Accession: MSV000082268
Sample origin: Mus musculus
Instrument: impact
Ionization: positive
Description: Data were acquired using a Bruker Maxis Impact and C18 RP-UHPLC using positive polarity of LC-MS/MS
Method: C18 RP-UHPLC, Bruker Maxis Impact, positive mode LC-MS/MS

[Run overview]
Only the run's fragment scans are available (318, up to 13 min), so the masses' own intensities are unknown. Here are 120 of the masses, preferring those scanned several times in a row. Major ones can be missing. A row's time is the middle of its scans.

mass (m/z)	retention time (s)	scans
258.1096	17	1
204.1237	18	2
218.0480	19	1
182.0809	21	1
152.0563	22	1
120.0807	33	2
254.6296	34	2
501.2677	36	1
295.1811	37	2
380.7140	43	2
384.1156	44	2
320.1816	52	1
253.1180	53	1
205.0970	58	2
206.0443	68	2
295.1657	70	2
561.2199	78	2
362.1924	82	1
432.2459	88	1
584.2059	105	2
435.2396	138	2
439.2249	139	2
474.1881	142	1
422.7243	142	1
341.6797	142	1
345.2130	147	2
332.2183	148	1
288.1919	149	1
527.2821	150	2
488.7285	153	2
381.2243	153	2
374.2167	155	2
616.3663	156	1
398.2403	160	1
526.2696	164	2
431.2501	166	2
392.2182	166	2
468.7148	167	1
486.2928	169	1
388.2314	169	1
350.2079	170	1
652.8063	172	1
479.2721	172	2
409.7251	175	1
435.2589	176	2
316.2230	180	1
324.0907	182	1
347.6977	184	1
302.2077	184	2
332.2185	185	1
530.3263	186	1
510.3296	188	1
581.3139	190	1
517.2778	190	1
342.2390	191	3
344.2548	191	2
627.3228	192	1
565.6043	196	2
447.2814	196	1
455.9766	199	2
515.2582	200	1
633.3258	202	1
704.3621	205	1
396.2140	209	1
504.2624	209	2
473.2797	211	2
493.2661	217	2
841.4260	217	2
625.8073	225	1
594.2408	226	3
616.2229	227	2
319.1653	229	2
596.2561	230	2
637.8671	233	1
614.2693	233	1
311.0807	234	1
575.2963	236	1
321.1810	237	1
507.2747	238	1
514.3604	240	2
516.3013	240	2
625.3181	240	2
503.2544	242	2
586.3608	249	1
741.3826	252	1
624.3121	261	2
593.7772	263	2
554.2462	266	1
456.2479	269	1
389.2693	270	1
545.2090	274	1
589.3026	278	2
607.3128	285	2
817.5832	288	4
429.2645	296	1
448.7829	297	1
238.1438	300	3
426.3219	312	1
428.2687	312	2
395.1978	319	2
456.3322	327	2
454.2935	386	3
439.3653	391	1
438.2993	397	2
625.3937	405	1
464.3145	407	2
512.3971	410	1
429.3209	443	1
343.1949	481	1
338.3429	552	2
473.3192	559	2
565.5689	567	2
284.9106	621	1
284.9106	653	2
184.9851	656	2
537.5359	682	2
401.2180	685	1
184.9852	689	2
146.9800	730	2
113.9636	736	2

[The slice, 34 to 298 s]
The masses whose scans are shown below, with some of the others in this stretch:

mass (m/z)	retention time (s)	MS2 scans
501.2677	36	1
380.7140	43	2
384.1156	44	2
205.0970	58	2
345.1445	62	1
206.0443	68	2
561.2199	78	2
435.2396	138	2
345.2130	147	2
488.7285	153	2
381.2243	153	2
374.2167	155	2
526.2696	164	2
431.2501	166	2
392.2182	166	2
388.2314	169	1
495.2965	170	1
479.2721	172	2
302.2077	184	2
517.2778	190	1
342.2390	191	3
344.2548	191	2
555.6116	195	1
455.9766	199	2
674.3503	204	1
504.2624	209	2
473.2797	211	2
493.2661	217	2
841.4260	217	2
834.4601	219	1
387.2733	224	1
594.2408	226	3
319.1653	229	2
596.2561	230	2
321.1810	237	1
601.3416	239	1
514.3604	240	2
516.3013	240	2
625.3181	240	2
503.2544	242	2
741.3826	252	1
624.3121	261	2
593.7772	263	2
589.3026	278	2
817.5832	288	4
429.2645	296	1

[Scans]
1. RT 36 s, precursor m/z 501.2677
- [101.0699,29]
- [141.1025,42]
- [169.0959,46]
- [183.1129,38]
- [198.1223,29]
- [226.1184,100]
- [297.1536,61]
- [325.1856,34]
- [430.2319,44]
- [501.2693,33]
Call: C21H37N6O8+; most likely C21H36N6O8 as [M+H]+. No structure assigned. Estimated probability 0.97. Likely class: Polypeptides.
Peak formulas, by exact mass: 501.2693 = precursor | 226.1184 = C10H16N3O3+ | 183.1129 = C9H15N2O2+ | 141.1025 = C7H13N2O+ | 101.0699 = C4H9N2O+
Structure candidates for C21H36N6O8 [M+H]+, most likely first: CC(N)C(=O)N1CCCC1C(=O)NC(CCC(N)=O)C(=O)NC(C(=O)NC(CO)C(=O)O)C(C)C (in silico) 20% | other 80%

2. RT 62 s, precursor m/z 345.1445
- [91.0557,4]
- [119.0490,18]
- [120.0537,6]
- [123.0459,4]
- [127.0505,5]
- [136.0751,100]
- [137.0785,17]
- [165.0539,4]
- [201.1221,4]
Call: Formula C18H20N2O5, ion [M+H]+. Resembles Tyr-Tyr (NC(Cc1ccc(O)cc1)C(=O)NC(Cc1ccc(O)cc1)C(=O)O) but not peak for peak; possibly an isomer. Class: Carboxylic acids and derivatives.
Peak formulas, by exact mass: 165.0539 = C9H9O3+ | 136.0751 = C8H10NO+ | 119.0490 = C8H7O+

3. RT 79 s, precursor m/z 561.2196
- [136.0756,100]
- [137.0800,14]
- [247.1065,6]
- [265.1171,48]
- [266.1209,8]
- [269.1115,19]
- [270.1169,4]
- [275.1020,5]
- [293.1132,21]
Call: C26H33N4O10+; most likely C26H32N4O10 as [M+H]+. No structure assigned. Estimated probability 0.97. Likely class: Polypeptides.
Peak formulas, by exact mass: 293.1132 = C14H17N2O5+ | 275.1020 = C14H15N2O4+ | 269.1115 = C12H17N2O5+ | 265.1171 = C13H17N2O4+ | 247.1065 = C13H15N2O3+ | 136.0756 = C8H10NO+
Structure candidates for C26H32N4O10 [M+H]+, most likely first: NC(Cc1ccc(O)cc1)C(=O)NC(CCC(=O)O)C(=O)NC(Cc1ccc(O)cc1)C(=O)NC(CO)C(=O)O (in silico) 20% | other 80%

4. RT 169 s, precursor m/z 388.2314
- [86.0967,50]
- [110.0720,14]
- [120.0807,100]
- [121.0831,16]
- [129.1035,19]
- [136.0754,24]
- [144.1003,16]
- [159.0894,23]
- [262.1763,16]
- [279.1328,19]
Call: Low-mass fragments fit 86.0967 C5H12N+. Possible markers: 86.0967 (leucine or isoleucine immonium). Formula: undetermined. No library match.

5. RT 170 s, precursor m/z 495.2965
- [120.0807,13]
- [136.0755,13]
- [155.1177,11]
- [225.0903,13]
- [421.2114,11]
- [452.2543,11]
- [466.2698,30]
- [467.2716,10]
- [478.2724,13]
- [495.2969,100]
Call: C28H39N4O4+; most likely C28H38N4O4 as [M+H]+. No structure assigned. Estimated probability 0.93.
Peak formulas, by exact mass: 495.2969 = precursor | 478.2724 = C28H36N3O4+ | 466.2698 = C27H36N3O4+ | 452.2543 = C26H34N3O4+ | 421.2114 = C25H29N2O4+ | 225.0903 = C15H13O2+ | 155.1177 = C8H15N2O+ | 136.0755 = C8H10NO+
Structure candidates for C28H38N4O4 [M+H]+, most likely first: O=C1CC2NCCCNCCCCN(CCCN1)C(=O)CCc1ccc(O)c(c1)Oc1ccc2cc1 (in silico) 8% | O=C1CC2NCCCNCCCCN(CCCN1)C(=O)C(Cc1ccc(O)cc1)c1cc2ccc1O (in silico) 3% | other 89%

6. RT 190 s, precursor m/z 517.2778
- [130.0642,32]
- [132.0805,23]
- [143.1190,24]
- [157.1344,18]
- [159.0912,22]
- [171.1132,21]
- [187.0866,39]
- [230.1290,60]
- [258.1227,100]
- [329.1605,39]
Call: C25H37N6O6+; most likely C25H36N6O6 as [M+H]+. No structure assigned. Estimated probability 0.94. Likely class: Polypeptides.
Peak formulas, by exact mass: 329.1605 = C17H21N4O3+ | 258.1227 = C14H16N3O2+ | 230.1290 = C13H16N3O+ | 187.0866 = C11H11N2O+ | 171.1132 = C8H15N2O2+ | 159.0912 = C10H11N2+ | 157.1344 = C8H17N2O+ | 132.0805 = C9H10N+ | 130.0642 = C9H8N+
Structure candidates for C25H36N6O6 [M+H]+, most likely first: CC(N)C(=O)NC(Cc1c[nH]c2ccccc12)C(=O)NC(C)C(=O)NC(C(=O)NC(C)C(=O)O)C(C)C (in silico) 10% | other 90%

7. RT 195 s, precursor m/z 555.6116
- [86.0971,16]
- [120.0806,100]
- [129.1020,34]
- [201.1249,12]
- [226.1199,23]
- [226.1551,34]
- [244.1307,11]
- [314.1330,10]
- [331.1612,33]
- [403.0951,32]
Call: Low-mass fragments fit 86.0971 C5H12N+. Possible markers: 86.0971 (leucine or isoleucine immonium). Formula: undetermined. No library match.

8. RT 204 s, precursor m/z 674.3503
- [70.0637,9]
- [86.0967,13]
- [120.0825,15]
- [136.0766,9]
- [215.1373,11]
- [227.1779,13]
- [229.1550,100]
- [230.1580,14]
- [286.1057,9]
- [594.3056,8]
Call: The ion is C32H48N7O9+. This ion alone may not settle the call. Estimated probability 0.93.
Peak formulas, by exact mass: 594.3056 = C30H40N7O6+ | 229.1550 = C11H21N2O3+ | 227.1779 = C17H23+ | 136.0766 = C8H10NO+ | 86.0967 = C5H12N+

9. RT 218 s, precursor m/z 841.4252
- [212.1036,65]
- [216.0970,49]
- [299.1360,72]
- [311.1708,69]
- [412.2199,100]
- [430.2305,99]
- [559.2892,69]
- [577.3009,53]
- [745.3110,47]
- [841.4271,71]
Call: Formula: undetermined. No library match.

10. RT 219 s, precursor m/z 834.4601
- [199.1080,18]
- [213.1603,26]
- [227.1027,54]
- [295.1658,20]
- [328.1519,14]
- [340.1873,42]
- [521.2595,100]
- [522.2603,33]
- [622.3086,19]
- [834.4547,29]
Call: Ion formula probably C40H64N7O12+. Estimated probability 0.65.
Peak formulas, by exact mass: 834.4547 = precursor | 622.3086 = C29H44N5O10+ | 213.1603 = C11H21N2O2+ | 199.1080 = C9H15N2O3+

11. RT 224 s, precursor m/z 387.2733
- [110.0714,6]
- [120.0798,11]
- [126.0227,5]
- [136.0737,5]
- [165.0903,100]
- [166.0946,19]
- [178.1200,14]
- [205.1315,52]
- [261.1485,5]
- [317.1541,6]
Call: The ion is C20H36N4NaO2+. This scan alone may not settle the call. Estimated probability 0.96.
Peak formulas, by exact mass: 205.1315 = C10H18N2NaO+ | 178.1200 = C9H17NNaO+ | 165.0903 = C10H13O2+ | 136.0737 = C6H11NNaO+ | 110.0714 = C5H8N3+

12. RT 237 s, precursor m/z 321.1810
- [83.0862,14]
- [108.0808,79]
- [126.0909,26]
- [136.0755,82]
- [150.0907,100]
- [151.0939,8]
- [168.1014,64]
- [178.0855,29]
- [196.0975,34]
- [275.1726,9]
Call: C17H25N2O4+; most likely C17H24N2O4 as [M+H]+. No structure assigned. Estimated probability 0.90.
Peak formulas, by exact mass: 196.0975 = C10H14NO3+ | 178.0855 = C10H12NO2+ | 168.1014 = C9H14NO2+ | 150.0907 = C9H12NO+ | 136.0755 = C8H10NO+ | 126.0909 = C7H12NO+ | 108.0808 = C7H10N+ | 83.0862 = C6H11+

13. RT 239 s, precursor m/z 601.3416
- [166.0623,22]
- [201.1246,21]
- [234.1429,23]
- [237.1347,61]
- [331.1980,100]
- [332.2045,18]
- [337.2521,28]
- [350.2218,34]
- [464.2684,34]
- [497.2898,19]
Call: Formula: undetermined. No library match.

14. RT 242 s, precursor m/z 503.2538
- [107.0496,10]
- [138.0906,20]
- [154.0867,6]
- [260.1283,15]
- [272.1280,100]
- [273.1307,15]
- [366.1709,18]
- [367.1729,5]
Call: Low-mass fragments fit 154.0867 C8H12NO2+, 107.0496 C7H7O+. Formula: undetermined. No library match.

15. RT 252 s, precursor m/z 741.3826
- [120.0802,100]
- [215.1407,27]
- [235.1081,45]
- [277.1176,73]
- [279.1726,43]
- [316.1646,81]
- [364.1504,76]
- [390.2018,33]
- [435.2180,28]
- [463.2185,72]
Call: C37H53N6O10+; most likely C37H52N6O10 as [M+H]+. No structure assigned. Estimated probability 0.96. Likely class: Carboxylic acids and derivatives.
Peak formulas, by exact mass: 463.2185 = C22H31N4O7+ | 390.2018 = C20H28N3O5+ | 364.1504 = C17H22N3O6+ | 316.1646 = C17H22N3O3+ | 235.1081 = C12H15N2O3+ | 215.1407 = C13H17N3+•
Structure candidates for C37H52N6O10 [M+H]+, most likely first: CCC(C)C(NC(=O)C(CCC(=O)O)NC(=O)C(Cc1ccccc1)NC(=O)C(CO)NC(=O)C(N)C(C)C)C(=O)NC(Cc1ccccc1)C(=O)O (in silico) 9% | CC(C)CC(NC(=O)C(CCC(=O)O)NC(=O)C(Cc1ccccc1)NC(=O)C(CO)NC(=O)C(N)C(C)C)C(=O)NC(Cc1ccccc1)C(=O)O (in silico) 3% | other 88%

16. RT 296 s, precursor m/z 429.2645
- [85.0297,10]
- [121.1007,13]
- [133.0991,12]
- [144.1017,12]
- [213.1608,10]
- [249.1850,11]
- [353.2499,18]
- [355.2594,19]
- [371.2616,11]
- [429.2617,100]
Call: The ion is C24H38NaO5+. This scan alone may not settle the call. Estimated probability 0.94.
Peak formulas, by exact mass: 429.2617 = precursor | 355.2594 = C22H36NaO2+ | 249.1850 = C16H25O2+ | 121.1007 = C9H13+

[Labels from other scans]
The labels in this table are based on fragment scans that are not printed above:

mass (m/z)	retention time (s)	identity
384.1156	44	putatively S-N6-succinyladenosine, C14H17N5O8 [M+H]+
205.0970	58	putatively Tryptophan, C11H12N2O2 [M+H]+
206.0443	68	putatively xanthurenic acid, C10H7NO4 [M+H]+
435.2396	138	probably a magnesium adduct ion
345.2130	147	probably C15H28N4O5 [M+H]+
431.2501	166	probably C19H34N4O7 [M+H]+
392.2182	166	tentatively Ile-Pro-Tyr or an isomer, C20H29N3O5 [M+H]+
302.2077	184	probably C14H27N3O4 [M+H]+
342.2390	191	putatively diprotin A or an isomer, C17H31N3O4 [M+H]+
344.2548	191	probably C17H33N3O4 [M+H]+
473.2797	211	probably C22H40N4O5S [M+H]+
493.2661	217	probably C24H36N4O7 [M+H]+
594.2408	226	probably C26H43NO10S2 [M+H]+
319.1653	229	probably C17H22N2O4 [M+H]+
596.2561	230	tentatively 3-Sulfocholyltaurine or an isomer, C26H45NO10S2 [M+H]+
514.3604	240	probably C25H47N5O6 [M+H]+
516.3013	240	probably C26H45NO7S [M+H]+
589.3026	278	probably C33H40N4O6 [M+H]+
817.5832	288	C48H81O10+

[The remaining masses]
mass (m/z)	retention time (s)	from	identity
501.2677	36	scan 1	probably C21H36N6O8 [M+H]+
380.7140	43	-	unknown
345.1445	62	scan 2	tentatively Tyr-Tyr or an isomer, C18H20N2O5 [M+H]+
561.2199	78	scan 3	probably C26H32N4O10 [M+H]+
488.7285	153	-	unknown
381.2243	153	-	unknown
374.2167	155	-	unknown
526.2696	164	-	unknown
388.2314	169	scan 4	unknown
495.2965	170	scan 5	probably C28H38N4O4 [M+H]+
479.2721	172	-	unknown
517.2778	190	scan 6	probably C25H36N6O6 [M+H]+
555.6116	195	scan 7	unknown
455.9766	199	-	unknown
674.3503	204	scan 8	probably C32H48N7O9+
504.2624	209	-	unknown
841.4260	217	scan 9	unknown
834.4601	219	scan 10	tentatively C40H64N7O12+
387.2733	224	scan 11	probably C20H36N4NaO2+
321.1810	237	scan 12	probably C17H24N2O4 [M+H]+
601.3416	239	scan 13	unknown
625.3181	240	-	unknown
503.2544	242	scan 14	unknown
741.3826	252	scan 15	probably C37H52N6O10 [M+H]+
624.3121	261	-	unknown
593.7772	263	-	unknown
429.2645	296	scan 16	probably C24H38NaO5+